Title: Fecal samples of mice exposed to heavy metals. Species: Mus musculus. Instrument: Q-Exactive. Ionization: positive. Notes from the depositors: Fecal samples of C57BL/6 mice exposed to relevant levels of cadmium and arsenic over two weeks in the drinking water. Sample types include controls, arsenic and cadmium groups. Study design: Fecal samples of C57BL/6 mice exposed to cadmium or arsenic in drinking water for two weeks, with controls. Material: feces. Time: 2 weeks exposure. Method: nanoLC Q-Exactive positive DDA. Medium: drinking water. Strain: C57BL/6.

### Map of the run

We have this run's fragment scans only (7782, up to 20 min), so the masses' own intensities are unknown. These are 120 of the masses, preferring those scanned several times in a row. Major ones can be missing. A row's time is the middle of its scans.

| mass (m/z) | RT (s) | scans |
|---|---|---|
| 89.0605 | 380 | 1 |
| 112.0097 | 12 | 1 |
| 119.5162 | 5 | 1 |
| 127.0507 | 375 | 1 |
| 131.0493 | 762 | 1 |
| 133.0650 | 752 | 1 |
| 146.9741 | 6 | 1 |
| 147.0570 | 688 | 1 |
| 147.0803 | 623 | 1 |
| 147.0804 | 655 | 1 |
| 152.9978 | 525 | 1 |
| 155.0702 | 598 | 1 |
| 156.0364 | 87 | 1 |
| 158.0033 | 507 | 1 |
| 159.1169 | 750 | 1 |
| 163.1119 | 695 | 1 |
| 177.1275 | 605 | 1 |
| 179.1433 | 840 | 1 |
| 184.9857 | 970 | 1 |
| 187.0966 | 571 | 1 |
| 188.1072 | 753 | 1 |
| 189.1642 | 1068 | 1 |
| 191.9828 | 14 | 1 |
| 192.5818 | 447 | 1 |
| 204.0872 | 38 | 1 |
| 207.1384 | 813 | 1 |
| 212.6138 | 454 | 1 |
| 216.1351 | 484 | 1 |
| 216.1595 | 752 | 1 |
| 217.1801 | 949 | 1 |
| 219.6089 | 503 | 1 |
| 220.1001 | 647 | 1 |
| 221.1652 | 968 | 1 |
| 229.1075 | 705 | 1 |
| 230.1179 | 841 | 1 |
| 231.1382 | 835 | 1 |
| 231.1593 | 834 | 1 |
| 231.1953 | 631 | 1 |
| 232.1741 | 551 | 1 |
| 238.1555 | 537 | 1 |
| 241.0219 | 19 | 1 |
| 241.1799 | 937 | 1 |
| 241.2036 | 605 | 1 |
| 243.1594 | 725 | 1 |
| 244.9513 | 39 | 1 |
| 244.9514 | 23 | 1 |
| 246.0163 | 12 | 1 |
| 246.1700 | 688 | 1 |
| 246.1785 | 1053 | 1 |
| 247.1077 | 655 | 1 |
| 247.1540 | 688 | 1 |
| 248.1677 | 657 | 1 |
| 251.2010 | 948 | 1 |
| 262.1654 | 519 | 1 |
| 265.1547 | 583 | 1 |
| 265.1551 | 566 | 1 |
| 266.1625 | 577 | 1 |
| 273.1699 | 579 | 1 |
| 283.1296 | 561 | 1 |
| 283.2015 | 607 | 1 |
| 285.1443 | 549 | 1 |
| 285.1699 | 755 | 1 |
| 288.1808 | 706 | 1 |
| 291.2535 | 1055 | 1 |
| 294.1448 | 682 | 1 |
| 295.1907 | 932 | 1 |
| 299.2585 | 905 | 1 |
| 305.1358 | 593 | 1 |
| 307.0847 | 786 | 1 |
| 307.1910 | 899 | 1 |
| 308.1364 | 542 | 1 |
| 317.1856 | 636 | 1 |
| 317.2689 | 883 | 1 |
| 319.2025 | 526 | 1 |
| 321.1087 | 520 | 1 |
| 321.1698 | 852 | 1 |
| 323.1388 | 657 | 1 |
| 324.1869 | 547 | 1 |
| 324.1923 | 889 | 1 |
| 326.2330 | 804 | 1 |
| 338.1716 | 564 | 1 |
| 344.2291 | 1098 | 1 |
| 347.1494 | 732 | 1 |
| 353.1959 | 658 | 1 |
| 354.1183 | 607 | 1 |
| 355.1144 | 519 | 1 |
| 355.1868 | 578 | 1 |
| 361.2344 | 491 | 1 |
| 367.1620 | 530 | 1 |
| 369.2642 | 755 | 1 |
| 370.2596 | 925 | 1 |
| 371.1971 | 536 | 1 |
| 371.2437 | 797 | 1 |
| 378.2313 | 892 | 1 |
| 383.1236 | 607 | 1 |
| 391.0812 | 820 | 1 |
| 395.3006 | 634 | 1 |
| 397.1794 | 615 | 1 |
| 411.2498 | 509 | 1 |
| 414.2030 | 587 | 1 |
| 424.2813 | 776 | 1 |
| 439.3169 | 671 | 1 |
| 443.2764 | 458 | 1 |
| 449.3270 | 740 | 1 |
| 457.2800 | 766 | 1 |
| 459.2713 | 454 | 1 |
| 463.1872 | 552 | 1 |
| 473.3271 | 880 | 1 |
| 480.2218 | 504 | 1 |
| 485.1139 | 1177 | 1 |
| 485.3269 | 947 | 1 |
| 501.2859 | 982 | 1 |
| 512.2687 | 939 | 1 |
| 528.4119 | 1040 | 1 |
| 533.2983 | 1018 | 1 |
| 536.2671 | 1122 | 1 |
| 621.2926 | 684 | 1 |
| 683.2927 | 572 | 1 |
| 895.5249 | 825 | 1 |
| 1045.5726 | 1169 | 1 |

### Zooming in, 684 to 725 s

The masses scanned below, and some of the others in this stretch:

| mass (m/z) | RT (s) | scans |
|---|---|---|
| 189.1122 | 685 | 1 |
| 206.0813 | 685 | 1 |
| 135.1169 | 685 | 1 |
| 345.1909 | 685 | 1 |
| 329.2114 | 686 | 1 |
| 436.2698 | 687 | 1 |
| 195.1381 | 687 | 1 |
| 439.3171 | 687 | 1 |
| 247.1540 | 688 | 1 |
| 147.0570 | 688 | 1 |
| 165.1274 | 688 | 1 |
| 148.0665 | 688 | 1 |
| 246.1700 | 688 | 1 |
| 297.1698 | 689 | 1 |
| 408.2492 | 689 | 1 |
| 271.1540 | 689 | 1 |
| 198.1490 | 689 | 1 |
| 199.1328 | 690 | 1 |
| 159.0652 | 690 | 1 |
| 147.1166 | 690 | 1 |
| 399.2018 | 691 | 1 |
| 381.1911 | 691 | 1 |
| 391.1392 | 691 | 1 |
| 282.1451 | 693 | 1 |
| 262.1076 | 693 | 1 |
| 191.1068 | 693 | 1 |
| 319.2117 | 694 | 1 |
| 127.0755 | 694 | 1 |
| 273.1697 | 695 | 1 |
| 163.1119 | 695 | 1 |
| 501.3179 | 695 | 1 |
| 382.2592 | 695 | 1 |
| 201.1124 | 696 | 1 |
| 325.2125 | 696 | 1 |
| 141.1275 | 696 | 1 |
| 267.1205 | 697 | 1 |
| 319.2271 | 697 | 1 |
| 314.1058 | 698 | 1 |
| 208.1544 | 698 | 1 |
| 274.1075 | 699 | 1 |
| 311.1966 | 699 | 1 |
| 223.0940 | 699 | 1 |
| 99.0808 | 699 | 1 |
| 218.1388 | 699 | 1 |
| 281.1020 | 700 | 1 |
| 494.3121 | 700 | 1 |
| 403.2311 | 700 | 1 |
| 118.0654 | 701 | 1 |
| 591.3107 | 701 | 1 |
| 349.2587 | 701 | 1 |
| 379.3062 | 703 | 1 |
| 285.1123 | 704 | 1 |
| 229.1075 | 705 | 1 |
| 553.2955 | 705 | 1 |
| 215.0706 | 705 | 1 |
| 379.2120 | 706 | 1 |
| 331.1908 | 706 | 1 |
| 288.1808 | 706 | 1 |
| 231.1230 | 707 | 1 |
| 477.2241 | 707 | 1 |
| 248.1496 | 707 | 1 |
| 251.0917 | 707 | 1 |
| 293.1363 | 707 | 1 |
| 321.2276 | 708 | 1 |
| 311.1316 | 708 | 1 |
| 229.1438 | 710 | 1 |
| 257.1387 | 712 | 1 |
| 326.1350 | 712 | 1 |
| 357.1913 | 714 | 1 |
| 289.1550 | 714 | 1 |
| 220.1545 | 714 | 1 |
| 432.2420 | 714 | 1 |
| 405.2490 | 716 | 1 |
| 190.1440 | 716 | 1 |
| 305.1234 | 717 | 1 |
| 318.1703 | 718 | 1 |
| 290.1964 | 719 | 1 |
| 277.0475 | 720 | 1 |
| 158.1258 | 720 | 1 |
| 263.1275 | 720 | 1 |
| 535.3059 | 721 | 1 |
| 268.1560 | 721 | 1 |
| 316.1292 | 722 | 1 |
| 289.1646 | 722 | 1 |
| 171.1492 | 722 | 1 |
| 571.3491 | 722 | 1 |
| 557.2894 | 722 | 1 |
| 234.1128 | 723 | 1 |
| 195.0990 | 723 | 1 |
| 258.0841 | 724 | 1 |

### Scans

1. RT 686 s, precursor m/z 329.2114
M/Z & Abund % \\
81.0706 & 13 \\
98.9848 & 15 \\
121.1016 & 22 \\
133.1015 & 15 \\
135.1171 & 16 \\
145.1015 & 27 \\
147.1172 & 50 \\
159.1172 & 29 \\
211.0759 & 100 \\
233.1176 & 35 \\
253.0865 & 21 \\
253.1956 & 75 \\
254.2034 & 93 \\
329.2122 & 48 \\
Composition C21H29O3+; not identified further.
Assigned peaks: 81.0706 C6H9+ | 121.1016 C9H13+ | 133.1015 C10H13+ | 135.1171 C10H15+ | 145.1015 C11H13+ | 147.1172 C11H15+ | 159.1172 C12H15+ | 233.1176 C14H17O3+ | 253.1956 C19H25+ | 254.2034 C19H26+• | 329.2122 C21H29O3+ precursor
Chance of each structure for C21H32O5 [M+H-2H2O]+: 0.14 Tetrahydrocortisone, CC12CCC(O)CC1CCC1C2C(=O)CC2(C)C1CCC2(O)C(=O)CO | 0.86 none of these

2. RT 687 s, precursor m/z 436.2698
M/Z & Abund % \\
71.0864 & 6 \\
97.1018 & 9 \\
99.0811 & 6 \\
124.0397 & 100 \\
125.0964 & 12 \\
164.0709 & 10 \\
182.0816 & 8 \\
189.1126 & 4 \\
Tentative composition C24H38NO6+.
Assigned peaks: 71.0864 C5H11+ | 97.1018 C7H13+ | 99.0811 C6H11O+ | 124.0397 C6H6NO2+ | 125.0964 C8H13O+ | 164.0709 C9H10NO2+ | 182.0816 C9H12NO3+

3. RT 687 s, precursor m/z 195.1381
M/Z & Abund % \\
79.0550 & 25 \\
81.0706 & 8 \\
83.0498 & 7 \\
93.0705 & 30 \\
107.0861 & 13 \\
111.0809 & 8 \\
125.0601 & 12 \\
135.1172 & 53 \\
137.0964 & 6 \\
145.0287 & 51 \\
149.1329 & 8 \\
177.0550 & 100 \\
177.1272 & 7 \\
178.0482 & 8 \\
Composition C12H19O2+; not identified further. Some main peaks are unassigned, so the spectrum may be mixed.

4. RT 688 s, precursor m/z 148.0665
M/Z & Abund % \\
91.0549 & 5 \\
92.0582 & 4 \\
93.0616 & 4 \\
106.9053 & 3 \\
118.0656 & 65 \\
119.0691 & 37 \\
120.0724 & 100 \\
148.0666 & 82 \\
Precursor loses CO to 120.0724.

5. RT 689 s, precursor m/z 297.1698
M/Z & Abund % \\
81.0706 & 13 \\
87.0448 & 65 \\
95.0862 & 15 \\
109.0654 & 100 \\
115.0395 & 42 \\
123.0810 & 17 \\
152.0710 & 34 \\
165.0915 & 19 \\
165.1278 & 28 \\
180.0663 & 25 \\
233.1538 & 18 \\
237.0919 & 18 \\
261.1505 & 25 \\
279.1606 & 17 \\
Tentative composition C16H25O5+. A better scan would help confirm this.
Assigned peaks: 81.0706 C6H9+ | 87.0448 C4H7O2+ | 95.0862 C7H11+ | 109.0654 C7H9O+ | 115.0395 C5H7O3+ | 123.0810 C8H11O+ | 165.0915 C10H13O2+ | 165.1278 C11H17O+ | 233.1538 C15H21O2+ | 261.1505 C16H21O3+ | 279.1606 C16H23O4+

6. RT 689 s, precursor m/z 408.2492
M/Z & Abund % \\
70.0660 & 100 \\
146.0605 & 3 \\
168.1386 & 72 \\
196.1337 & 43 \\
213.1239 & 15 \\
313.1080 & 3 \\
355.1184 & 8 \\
C21H34N3O5+; most likely C21H33N3O5 as [M+H]+. No structure assigned.
Assigned peaks: 70.0660 C4H8N+ | 168.1386 C10H18NO+ | 196.1337 C11H18NO2+ | 213.1239 C10H17N2O3+
Chance of each structure for C21H33N3O5 [M+H]+: 0.20 CC(C)CCC(=O)N1CCCC1C(=O)N1CCCC1C(=O)N1CCCC1C(=O)O (in silico) | 0.80 none of these

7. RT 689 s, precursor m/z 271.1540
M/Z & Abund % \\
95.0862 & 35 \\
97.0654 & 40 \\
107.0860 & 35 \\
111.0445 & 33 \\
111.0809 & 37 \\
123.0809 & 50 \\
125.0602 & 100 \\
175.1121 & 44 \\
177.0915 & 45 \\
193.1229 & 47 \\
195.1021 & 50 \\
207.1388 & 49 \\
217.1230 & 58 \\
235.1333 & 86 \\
Tentative composition C14H23O5+.
Assigned peaks: 95.0862 C7H11+ | 97.0654 C6H9O+ | 107.0860 C8H11+ | 111.0445 C6H7O2+ | 111.0809 C7H11O+ | 123.0809 C8H11O+ | 125.0602 C7H9O2+ | 175.1121 C12H15O+ | 177.0915 C11H13O2+ | 193.1229 C12H17O2+ | 195.1021 C11H15O3+ | 207.1388 C13H19O2+ | 217.1230 C14H17O2+ | 235.1333 C14H19O3+

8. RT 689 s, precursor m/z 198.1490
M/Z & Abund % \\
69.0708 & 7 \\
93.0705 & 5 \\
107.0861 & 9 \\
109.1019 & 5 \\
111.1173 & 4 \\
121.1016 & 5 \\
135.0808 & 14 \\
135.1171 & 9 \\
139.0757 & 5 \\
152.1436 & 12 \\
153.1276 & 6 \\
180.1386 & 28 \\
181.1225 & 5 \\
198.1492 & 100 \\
Composition C11H20NO2+; not identified further.
Assigned peaks: 69.0708 C5H9+ | 93.0705 C7H9+ | 107.0861 C8H11+ | 109.1019 C8H13+ | 111.1173 C8H15+ | 121.1016 C9H13+ | 135.0808 C9H11O+ | 135.1171 C10H15+ | 139.0757 C8H11O2+ | 152.1436 C10H18N+ | 153.1276 C10H17O+ | 180.1386 C11H18NO+ | 181.1225 C11H17O2+ | 198.1492 C11H20NO2+ precursor

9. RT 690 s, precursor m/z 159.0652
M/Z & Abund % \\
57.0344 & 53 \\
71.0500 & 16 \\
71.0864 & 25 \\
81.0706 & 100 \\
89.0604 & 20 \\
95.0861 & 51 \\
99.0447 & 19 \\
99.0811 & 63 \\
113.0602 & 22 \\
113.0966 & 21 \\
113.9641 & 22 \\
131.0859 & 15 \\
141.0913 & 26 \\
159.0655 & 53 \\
Composition C7H11O4+; not identified further.
Assigned peaks: 57.0344 C3H5O+ | 71.0500 C4H7O+ | 71.0864 C5H11+ | 81.0706 C6H9+ | 89.0604 C4H9O2+ | 99.0447 C5H7O2+ | 113.0602 C6H9O2+ | 159.0655 C7H11O4+ precursor

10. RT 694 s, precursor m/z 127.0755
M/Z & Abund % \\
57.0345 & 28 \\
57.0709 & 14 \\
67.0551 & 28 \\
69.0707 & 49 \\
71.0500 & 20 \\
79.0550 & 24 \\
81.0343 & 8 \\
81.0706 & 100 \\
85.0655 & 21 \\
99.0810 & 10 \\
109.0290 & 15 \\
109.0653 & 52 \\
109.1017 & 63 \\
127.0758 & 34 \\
C7H11O2+; most likely C7H10O2 as [M+H]+. No structure assigned.
Assigned peaks: 57.0345 C3H5O+ | 57.0709 C4H9+ | 67.0551 C5H7+ | 69.0707 C5H9+ | 71.0500 C4H7O+ | 79.0550 C6H7+ | 81.0343 C5H5O+ | 81.0706 C6H9+ | 85.0655 C5H9O+ | 99.0810 C6H11O+ | 109.0653 C7H9O+ | 127.0758 C7H11O2+ precursor

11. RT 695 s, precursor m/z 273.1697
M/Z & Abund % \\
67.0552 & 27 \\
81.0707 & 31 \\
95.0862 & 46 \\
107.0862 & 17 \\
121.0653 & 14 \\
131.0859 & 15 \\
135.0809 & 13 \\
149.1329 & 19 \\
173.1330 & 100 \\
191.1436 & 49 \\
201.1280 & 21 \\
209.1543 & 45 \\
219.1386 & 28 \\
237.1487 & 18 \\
Precursor loses 2 H2O to 237.1487, 3 H2O to 219.1386, CH2O2 + H2O to 209.1543. Fragments with one fitting formula: 149.1329 C11H17+, 107.0862 C8H11+, 95.0862 C7H11+, 81.0707 C6H9+, 67.0552 C5H7+.

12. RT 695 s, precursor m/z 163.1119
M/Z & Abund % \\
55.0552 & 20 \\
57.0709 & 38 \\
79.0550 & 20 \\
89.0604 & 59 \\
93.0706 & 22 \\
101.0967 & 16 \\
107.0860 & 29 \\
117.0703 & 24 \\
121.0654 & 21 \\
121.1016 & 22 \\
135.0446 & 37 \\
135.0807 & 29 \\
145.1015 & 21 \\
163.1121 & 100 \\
Composition C11H15O+; not identified further.
Assigned peaks: 55.0552 C4H7+ | 57.0709 C4H9+ | 79.0550 C6H7+ | 93.0706 C7H9+ | 107.0860 C8H11+ | 117.0703 C9H9+ | 121.0654 C8H9O+ | 121.1016 C9H13+ | 135.0807 C9H11O+ | 145.1015 C11H13+ | 163.1121 C11H15O+ precursor

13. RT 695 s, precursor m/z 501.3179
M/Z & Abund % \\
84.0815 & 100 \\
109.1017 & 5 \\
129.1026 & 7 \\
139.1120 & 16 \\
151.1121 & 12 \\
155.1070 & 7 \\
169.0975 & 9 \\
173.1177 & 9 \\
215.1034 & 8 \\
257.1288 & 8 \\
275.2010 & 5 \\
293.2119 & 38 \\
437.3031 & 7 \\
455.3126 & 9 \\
Tentative formulas, best first: C25H45N2O8+ 0.90. The first would be C25H44N2O8 as [M+H]+. Under C25H45N2O8+: assigned ions: 455.3126 C24H43N2O6+, 437.3031 C24H41N2O5+, 293.2119 C18H29O3+, 275.2010 C18H27O2+, 257.1288 C15H17N2O2+, 215.1034 C9H15N2O4+, 173.1177 C9H17O3+, 169.0975 C8H13N2O2+, 155.1070 C9H15O2+, 151.1121 C10H15O+, 139.1120 C9H15O+, 129.1026 C6H13N2O+, 109.1017 C8H13+, 84.0815 C5H10N+.

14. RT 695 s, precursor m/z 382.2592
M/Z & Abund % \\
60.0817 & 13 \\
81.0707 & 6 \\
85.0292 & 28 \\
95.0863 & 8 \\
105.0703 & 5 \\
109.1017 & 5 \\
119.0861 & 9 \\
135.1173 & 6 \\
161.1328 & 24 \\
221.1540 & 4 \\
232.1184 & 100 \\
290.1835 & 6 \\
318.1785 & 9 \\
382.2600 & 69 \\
C21H36NO5+; most likely C21H35NO5 as [M+H]+. No structure assigned. Class: Fatty Acyls.
Assigned peaks: 60.0817 C3H10N+ | 81.0707 C6H9+ | 85.0292 C4H5O2+ | 95.0863 C7H11+ | 105.0703 C8H9+ | 109.1017 C8H13+ | 119.0861 C9H11+ | 135.1173 C10H15+ | 161.1328 C12H17+ | 221.1540 C14H21O2+ | 232.1184 C10H18NO5+ | 382.2600 C21H36NO5+ precursor

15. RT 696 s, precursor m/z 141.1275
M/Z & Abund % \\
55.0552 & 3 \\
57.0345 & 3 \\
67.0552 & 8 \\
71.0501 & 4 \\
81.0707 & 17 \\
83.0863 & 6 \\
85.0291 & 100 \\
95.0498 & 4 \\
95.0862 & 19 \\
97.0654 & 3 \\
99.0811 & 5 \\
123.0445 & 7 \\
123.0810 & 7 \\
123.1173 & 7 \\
C9H17O+; most likely C9H16O as [M+H]+. No structure assigned. Some main peaks are unassigned, so the spectrum may be mixed.

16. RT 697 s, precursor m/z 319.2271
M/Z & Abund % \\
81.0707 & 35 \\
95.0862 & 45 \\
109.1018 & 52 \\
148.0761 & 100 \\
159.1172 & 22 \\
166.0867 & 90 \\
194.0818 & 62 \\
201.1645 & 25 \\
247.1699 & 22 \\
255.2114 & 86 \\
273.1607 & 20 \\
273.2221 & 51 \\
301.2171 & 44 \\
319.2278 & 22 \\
Precursor loses H2O to 301.2171, CH2O2 to 273.2221, CH2O2 + H2O to 255.2114. Fragments with one fitting formula: 159.1172 C12H15+, 109.1018 C8H13+, 95.0862 C7H11+, 81.0707 C6H9+.

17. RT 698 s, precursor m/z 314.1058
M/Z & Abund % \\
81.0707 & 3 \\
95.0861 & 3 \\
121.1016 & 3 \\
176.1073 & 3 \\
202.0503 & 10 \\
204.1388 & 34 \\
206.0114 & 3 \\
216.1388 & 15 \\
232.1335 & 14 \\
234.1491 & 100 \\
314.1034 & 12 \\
Precursor loses SO3 to 234.1491. Tentative formulas, best first: C14H20NO5S+ 0.76. The first would be C14H19NO5S as [M+H]+. Under C14H20NO5S+: fragment formulas: 234.1491 C14H20NO2+, 232.1335 C14H18NO2+, 216.1388 C14H18NO+, 204.1388 C13H18NO+, 202.0503 C11H8NO3+.

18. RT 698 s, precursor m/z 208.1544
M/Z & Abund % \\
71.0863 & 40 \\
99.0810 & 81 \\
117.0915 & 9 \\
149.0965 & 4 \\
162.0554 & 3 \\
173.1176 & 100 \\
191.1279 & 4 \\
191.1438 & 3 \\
[M+NH4]+ of C9H18O4; best candidate, uncertain: [(2R)-2,3-dihydroxypropyl] hexanoate, CCCCCC(=O)OCC(O)CO. Class: Glycerolipids.
Assigned peaks: 71.0863 C5H11+ | 99.0810 C6H11O+ | 117.0915 C6H13O2+ | 173.1176 C9H17O3+
Chance of each structure for C9H18O4 [M+NH4]+: 0.53 [(2R)-2,3-dihydroxypropyl] hexanoate, CCCCCC(=O)OCC(O)CO | 0.47 none of these

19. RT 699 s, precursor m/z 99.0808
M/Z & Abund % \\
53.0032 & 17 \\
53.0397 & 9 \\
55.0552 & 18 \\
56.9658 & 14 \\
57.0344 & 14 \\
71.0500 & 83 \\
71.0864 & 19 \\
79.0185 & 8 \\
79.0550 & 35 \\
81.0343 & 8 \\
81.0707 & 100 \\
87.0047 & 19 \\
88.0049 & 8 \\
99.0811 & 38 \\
C6H11O+; most likely C6H10O as [M+H]+. No structure assigned. Class: Organooxygen compounds.
Assigned peaks: 53.0397 C4H5+ | 55.0552 C4H7+ | 57.0344 C3H5O+ | 71.0500 C4H7O+ | 71.0864 C5H11+ | 81.0707 C6H9+ | 99.0811 C6H11O+ precursor
Chance of each structure for C6H10O [M+H]+: 0.11 Methylpentynol, C#CC(C)(O)CC | 0.04 4-hexen-3-one, CC=CC(=O)CC | 0.04 1-cyclobutylethanone, CC(=O)C1CCC1 | 0.81 none of these

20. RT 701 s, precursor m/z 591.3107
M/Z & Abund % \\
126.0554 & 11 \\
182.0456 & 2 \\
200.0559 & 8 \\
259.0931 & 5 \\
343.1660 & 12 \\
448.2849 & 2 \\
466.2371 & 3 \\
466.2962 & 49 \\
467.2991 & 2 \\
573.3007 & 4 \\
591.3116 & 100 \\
Fragments with one fitting formula: 126.0554 C6H8NO2+. Tentative formulas, best first: C31H47N2O7S+ 0.50.

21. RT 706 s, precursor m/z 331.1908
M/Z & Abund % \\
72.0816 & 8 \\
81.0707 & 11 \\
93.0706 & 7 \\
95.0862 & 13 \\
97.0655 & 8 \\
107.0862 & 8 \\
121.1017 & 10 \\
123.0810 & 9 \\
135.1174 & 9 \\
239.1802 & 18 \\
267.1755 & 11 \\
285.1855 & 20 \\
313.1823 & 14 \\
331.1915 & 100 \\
Precursor loses H2O to 313.1823, CH2O2 to 285.1855, CH2O2 + H2O to 267.1755. Fragments with one fitting formula: 135.1174 C10H15+, 123.0810 C8H11O+, 121.1017 C9H13+, 107.0862 C8H11+, 97.0655 C6H9O+, 95.0862 C7H11+, 93.0706 C7H9+, 81.0707 C6H9+, 72.0816 C4H10N+.

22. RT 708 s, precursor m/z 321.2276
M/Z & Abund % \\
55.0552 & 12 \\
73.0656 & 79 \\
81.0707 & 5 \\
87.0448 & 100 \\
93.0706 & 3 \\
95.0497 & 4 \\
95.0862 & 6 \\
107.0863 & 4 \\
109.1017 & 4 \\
C16H33O6+; most likely C16H32O6 as [M+H]+. No structure assigned.
Assigned peaks: 55.0552 C4H7+ | 73.0656 C4H9O+ | 81.0707 C6H9+ | 87.0448 C4H7O2+ | 95.0862 C7H11+ | 109.1017 C8H13+

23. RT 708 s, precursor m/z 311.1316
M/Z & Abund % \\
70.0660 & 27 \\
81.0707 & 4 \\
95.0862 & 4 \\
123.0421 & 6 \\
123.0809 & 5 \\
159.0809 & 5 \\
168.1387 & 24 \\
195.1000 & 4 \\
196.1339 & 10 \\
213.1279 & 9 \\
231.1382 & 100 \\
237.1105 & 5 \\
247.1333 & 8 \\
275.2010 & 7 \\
Fragments with one fitting formula: 123.0809 C8H11O+, 70.0660 C4H8N+. Possible markers: 70.0660 (proline immonium).

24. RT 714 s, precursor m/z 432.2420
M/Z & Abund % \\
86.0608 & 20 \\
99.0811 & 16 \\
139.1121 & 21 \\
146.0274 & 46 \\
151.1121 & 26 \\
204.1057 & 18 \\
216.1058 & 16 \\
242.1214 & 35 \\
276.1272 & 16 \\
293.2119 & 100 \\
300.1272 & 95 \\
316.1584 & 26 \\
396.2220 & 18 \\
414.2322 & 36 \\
C21H38NO6S+; most likely C21H37NO6S as [M+H]+. No structure assigned.
Assigned peaks: 86.0608 C4H8NO+ | 99.0811 C6H11O+ | 139.1121 C9H15O+ | 146.0274 C5H8NO2S+ | 151.1121 C10H15O+ | 204.1057 C9H18NO2S+ | 216.1058 C10H18NO2S+ | 242.1214 C12H20NO2S+ | 276.1272 C12H22NO4S+ | 293.2119 C18H29O3+ | 300.1272 C14H22NO4S+ | 316.1584 C15H26NO4S+ | 396.2220 C21H34NO4S+ | 414.2322 C21H36NO5S+

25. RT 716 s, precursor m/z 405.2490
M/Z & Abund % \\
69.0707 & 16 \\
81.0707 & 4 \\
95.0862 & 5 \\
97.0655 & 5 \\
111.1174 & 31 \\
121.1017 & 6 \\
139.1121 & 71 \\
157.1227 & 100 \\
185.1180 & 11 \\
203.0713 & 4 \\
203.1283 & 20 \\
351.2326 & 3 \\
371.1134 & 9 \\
Composition C20H37O8+; not identified further. Class: Fatty Acyls.
Assigned peaks: 69.0707 C5H9+ | 81.0707 C6H9+ | 95.0862 C7H11+ | 97.0655 C6H9O+ | 111.1174 C8H15+ | 121.1017 C9H13+ | 139.1121 C9H15O+ | 157.1227 C9H17O2+ | 185.1180 C10H17O3+ | 203.1283 C10H19O4+

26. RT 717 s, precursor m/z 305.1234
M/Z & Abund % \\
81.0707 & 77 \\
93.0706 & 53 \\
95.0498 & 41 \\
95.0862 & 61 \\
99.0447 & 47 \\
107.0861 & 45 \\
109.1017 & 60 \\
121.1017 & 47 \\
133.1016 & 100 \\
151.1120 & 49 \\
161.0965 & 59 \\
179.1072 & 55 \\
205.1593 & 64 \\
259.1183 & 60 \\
C13H21O8+; most likely C13H20O8 as [M+H]+. No structure assigned.
Assigned peaks: 81.0707 C6H9+ | 93.0706 C7H9+ | 95.0498 C6H7O+ | 95.0862 C7H11+ | 99.0447 C5H7O2+ | 107.0861 C8H11+ | 109.1017 C8H13+ | 121.1017 C9H13+ | 133.1016 C10H13+ | 151.1120 C10H15O+ | 161.0965 C11H13O+ | 179.1072 C11H15O2+ | 259.1183 C12H19O6+
Chance of each structure for C13H20O8 [M+H]+: 0.16 nonane-1,1,9,9-tetracarboxylic acid, O=C(O)C(CCCCCCCC(C(=O)O)C(=O)O)C(=O)O | 0.15 nonane-1,1,1,9-tetracarboxylic acid, O=C(O)CCCCCCCCC(C(=O)O)(C(=O)O)C(=O)O | 0.69 none of these

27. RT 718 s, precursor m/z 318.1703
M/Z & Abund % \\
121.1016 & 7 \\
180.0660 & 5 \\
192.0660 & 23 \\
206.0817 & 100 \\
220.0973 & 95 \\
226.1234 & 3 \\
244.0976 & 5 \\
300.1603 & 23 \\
Composition C18H24NO4+; not identified further.
Assigned peaks: 121.1016 C9H13+ | 180.0660 C9H10NO3+ | 192.0660 C10H10NO3+ | 206.0817 C11H12NO3+ | 220.0973 C12H14NO3+ | 244.0976 C14H14NO3+ | 300.1603 C18H22NO3+

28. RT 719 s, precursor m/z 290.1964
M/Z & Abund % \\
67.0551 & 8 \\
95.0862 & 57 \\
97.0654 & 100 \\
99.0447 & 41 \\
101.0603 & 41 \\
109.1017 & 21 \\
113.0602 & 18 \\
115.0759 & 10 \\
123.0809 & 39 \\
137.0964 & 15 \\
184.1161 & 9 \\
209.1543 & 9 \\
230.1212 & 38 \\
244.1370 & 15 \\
C14H28NO5+; most likely C14H24O5 as [M+NH4]+. No structure assigned.
Assigned peaks: 67.0551 C5H7+ | 95.0862 C7H11+ | 97.0654 C6H9O+ | 99.0447 C5H7O2+ | 101.0603 C5H9O2+ | 109.1017 C8H13+ | 113.0602 C6H9O2+ | 115.0759 C6H11O2+ | 123.0809 C8H11O+ | 137.0964 C9H13O+ | 209.1543 C13H21O2+

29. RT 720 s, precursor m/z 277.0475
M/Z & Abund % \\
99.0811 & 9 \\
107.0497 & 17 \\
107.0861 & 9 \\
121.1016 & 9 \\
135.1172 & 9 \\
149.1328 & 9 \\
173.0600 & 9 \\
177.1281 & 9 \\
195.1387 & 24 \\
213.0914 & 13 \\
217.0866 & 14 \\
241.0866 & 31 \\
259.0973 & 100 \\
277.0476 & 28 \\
Fragments with one fitting formula: 121.1016 C9H13+, 107.0861 C8H11+, 107.0497 C7H7O+, 99.0811 C6H11O+.

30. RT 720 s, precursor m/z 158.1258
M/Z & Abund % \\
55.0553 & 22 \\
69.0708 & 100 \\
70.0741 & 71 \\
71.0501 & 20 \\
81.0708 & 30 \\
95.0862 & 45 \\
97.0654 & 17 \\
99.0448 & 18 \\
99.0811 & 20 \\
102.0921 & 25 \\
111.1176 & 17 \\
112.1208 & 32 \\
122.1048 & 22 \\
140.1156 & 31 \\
C9H17O2+; most likely C9H16O2 as [M+H]+. No structure assigned. Class: Lactones. What was isolated is the M+1 isotope of that ion.

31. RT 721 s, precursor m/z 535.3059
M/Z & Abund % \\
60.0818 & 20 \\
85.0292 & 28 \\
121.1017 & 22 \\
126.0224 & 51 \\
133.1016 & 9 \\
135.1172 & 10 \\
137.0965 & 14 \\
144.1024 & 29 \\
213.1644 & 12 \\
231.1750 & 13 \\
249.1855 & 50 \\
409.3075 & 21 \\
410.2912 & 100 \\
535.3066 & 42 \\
C25H47N2O8S+; most likely C25H46N2O8S as [M+H]+. No structure assigned.
Assigned peaks: 60.0818 C3H10N+ | 85.0292 C4H5O2+ | 121.1017 C9H13+ | 126.0224 C2H8NO3S+ | 133.1016 C10H13+ | 135.1172 C10H15+ | 137.0965 C9H13O+ | 144.1024 C7H14NO2+ | 213.1644 C16H21+ | 231.1750 C16H23O+ | 249.1855 C16H25O2+ | 409.3075 C23H41N2O4+ | 410.2912 C23H40NO5+ | 535.3066 C25H47N2O8S+ precursor
Chance of each structure for C25H46N2O8S [M+H]+: 0.18 C[N+](C)(C)CC(CC(=O)[O-])OC(=O)CCCCCCCC=CCCCCCC(=O)NCCS(=O)(=O)O (in silico) | 0.82 none of these

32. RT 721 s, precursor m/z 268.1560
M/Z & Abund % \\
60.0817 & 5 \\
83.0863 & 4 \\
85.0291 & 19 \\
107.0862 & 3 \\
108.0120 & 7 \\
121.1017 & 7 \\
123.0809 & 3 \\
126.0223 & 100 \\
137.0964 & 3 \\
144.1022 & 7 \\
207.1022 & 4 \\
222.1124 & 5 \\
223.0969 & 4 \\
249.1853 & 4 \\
Fragments with one fitting formula: 121.1017 C9H13+, 85.0291 C4H5O2+, 60.0817 C3H10N+. Possible markers: 85.0291 (the acylcarnitine marker).

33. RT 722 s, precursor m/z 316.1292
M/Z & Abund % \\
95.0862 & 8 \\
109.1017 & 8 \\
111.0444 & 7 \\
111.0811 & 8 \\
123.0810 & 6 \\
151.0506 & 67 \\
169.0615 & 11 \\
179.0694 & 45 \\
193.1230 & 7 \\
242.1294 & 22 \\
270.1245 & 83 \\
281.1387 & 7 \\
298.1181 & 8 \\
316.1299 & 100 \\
C16H18N3O4+; most likely C16H17N3O4 as [M+H]+. No structure assigned. Class: Carboxylic acids and derivatives.
Assigned peaks: 95.0862 C7H11+ | 109.1017 C8H13+ | 111.0444 C6H7O2+ | 111.0811 C7H11O+ | 123.0810 C8H11O+ | 151.0506 C7H7N2O2+ | 169.0615 C7H9N2O3+ | 179.0694 C8H9N3O2+• | 242.1294 C14H16N3O+ | 270.1245 C15H16N3O2+ | 316.1299 C16H18N3O4+ precursor

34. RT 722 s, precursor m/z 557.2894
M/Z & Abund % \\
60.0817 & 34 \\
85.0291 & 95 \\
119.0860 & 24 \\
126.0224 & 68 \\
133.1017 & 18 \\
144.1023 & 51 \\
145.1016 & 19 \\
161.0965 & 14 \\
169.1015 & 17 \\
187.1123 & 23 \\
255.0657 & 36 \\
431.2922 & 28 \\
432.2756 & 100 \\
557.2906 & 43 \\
Comes out with scan 31, and the two masses fit one molecule, C25H46N2O8S, as [M+H]+ there and [M+Na]+ here. From this scan alone: Tentative composition C27H45N2O8S+.
Assigned peaks: 60.0817 C3H10N+ | 85.0291 C4H5O2+ | 119.0860 C9H11+ | 126.0224 C2H8NO3S+ | 133.1017 C10H13+ | 144.1023 C7H14NO2+ | 145.1016 C11H13+ | 161.0965 C11H13O+ | 169.1015 C13H13+ | 187.1123 C13H15O+ | 431.2922 C25H39N2O4+ | 432.2756 C25H38NO5+ | 557.2906 C27H45N2O8S+ precursor
Chance of each structure for C27H44N2O8S [M+H]+: 0.12 C[N+](C)(C)CC(CC(=O)[O-])OC(=O)CCCCC=CCC=CCC=CCC=CCC(=O)NCCS(=O)(=O)O (in silico) | 0.88 none of these

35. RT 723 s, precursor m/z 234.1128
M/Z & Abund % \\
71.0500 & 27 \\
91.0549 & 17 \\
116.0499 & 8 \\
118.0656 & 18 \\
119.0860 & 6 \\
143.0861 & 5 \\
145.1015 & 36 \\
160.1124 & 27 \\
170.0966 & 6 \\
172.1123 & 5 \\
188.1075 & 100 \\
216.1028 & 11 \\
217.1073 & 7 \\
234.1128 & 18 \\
Composition C13H16NO3+; not identified further.
Assigned peaks: 71.0500 C4H7O+ | 91.0549 C7H7+ | 116.0499 C8H6N+ | 118.0656 C8H8N+ | 119.0860 C9H11+ | 143.0861 C11H11+ | 145.1015 C11H13+ | 160.1124 C11H14N+ | 170.0966 C12H12N+ | 172.1123 C12H14N+ | 188.1075 C12H14NO+ | 216.1028 C13H14NO2+ | 234.1128 C13H16NO3+ precursor

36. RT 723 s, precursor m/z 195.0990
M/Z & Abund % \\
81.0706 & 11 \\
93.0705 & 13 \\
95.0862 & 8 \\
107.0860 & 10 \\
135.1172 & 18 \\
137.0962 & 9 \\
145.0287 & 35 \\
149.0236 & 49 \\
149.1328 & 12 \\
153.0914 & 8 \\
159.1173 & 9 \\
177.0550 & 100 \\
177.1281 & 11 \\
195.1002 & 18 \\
Composition C9H16NaO3+; not identified further. Another ion of the same compound would help confirm this. Some main peaks are unassigned, so the spectrum may be mixed.

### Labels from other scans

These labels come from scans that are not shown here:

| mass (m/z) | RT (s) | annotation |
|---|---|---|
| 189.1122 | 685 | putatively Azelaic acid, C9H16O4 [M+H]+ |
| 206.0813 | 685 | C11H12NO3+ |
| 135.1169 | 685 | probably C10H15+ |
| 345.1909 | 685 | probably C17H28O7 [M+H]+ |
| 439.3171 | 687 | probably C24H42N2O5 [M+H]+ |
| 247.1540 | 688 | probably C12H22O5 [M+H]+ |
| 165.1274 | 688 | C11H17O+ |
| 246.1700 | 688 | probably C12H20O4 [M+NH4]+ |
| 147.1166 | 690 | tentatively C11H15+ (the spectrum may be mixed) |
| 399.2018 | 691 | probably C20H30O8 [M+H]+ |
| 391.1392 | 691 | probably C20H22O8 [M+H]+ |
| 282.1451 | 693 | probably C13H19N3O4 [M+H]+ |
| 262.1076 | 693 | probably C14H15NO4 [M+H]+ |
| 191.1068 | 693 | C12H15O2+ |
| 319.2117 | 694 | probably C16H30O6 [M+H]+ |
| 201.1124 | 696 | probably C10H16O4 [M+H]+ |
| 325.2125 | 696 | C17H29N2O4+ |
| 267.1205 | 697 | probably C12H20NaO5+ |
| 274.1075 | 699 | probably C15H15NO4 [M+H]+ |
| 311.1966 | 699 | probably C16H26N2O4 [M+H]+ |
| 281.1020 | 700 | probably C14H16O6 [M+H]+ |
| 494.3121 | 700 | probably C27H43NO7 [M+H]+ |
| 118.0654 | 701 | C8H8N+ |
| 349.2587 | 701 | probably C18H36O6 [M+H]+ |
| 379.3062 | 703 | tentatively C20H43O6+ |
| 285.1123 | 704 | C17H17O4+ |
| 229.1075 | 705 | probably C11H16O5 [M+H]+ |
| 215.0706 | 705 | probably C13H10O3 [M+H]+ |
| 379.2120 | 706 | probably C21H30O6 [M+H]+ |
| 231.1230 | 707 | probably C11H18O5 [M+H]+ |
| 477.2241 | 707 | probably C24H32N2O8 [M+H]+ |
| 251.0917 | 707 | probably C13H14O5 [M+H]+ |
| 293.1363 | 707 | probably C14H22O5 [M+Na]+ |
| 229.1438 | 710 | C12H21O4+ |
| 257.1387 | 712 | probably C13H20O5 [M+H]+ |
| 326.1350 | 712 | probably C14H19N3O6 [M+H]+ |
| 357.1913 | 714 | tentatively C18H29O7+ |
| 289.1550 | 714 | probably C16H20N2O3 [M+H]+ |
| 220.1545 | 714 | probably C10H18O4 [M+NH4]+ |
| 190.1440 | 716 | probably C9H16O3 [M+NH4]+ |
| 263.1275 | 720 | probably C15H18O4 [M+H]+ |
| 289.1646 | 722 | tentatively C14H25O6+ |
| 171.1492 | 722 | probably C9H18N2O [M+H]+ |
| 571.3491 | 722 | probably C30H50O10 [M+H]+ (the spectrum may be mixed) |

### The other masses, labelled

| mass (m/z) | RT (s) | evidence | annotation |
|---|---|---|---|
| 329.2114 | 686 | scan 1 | C21H29O3+ |
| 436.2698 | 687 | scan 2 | tentatively C24H38NO6+ |
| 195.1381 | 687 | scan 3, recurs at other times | probably C12H19O2+ (the spectrum may be mixed) (perhaps background, or a peak's tail) |
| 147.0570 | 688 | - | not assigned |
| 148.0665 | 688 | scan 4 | not assigned |
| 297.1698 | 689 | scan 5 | tentatively C16H25O5+ |
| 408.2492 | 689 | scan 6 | probably C21H33N3O5 [M+H]+ |
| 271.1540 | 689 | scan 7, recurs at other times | tentatively C14H23O5+ (perhaps background, or a peak's tail) |
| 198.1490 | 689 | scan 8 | C11H20NO2+ |
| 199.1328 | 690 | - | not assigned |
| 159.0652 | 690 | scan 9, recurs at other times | C7H11O4+ (perhaps background, or a peak's tail) |
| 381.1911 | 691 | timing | probably [M+H-H2O]+ of the molecule that gives 399.2018 (C20H30O8) |
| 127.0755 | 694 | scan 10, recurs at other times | probably C7H10O2 [M+H]+ (perhaps background, or a peak's tail) |
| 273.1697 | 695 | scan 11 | not assigned |
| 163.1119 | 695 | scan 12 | C11H15O+ |
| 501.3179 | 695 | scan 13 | not assigned |
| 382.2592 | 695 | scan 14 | probably C21H35NO5 [M+H]+ |
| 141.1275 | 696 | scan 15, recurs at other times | probably C9H16O [M+H]+ (the spectrum may be mixed) (perhaps background, or a peak's tail) |
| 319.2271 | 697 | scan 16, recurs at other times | not assigned (perhaps background, or a peak's tail) |
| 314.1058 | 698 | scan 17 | not assigned |
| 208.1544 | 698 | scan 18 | tentatively [(2R)-2,3-dihydroxypropyl] hexanoate, C9H18O4 [M+NH4]+ |
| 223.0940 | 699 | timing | probably [M+Na]+ of the molecule that gives 201.1124 (C10H16O4) |
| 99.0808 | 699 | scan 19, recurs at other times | probably C6H10O [M+H]+ (perhaps background, or a peak's tail) |
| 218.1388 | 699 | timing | probably [M+NH4]+ of the molecule that gives 201.1124 (C10H16O4) |
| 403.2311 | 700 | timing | probably [2M+Na]+ of the molecule that gives 208.1544 (tentatively [(2R)-2,3-dihydroxypropyl] hexanoate) |
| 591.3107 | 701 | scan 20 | not assigned |
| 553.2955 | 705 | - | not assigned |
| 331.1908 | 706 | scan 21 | not assigned |
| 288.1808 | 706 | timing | probably [M+NH4]+ of the molecule that gives 293.1363 (C14H22O5) |
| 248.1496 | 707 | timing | probably [M+NH4]+ of the molecule that gives 231.1230 (C11H18O5) |
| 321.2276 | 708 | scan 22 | probably C16H32O6 [M+H]+ |
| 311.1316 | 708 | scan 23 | not assigned |
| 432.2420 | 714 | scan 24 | probably C21H37NO6S [M+H]+ |
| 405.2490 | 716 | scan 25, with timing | probably [2M+H]+ of the molecule that gives 220.1545 (C10H18O4) |
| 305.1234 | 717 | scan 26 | probably C13H20O8 [M+H]+ |
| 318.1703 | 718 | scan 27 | C18H24NO4+ |
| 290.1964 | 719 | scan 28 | probably C14H24O5 [M+NH4]+ |
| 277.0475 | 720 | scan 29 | not assigned |
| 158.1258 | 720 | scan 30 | perhaps an isotope peak of C9H17O2+ |
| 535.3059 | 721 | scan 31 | probably C25H46N2O8S [M+H]+ |
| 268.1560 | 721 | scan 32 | not assigned |
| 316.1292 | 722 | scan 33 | probably C16H17N3O4 [M+H]+ |
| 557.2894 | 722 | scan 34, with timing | tentatively C27H45N2O8S+, though it may just be [M+Na]+ of the molecule that gives 535.3059 (C25H46N2O8S) |
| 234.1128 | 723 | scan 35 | C13H16NO3+ |
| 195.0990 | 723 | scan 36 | probably C9H16NaO3+ (the spectrum may be mixed) |
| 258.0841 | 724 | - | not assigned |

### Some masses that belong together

- At 691 s, 2 masses probably come from one molecule, C20H30O8: 399.2018 [M+H]+ and 381.1911 [M+H-H2O]+.
- At 696 s, 3 masses probably come from one molecule, C10H16O4: 201.1124 [M+H]+, 223.0940 [M+Na]+ and 218.1388 [M+NH4]+.
- At 698 s, 2 masses probably come from one molecule, tentatively [(2R)-2,3-dihydroxypropyl] hexanoate (C9H18O4): 208.1544 [M+NH4]+ and 403.2311 [2M+Na]+.
- At 707 s, 2 masses probably come from one molecule, C11H18O5: 231.1230 [M+H]+ and 248.1496 [M+NH4]+.
- At 707 s, 2 masses probably come from one molecule, C14H22O5: 293.1363 [M+Na]+ and 288.1808 [M+NH4]+.
- At 714 s, 2 masses probably come from one molecule, C10H18O4: 220.1545 [M+NH4]+ and 405.2490 [2M+H]+.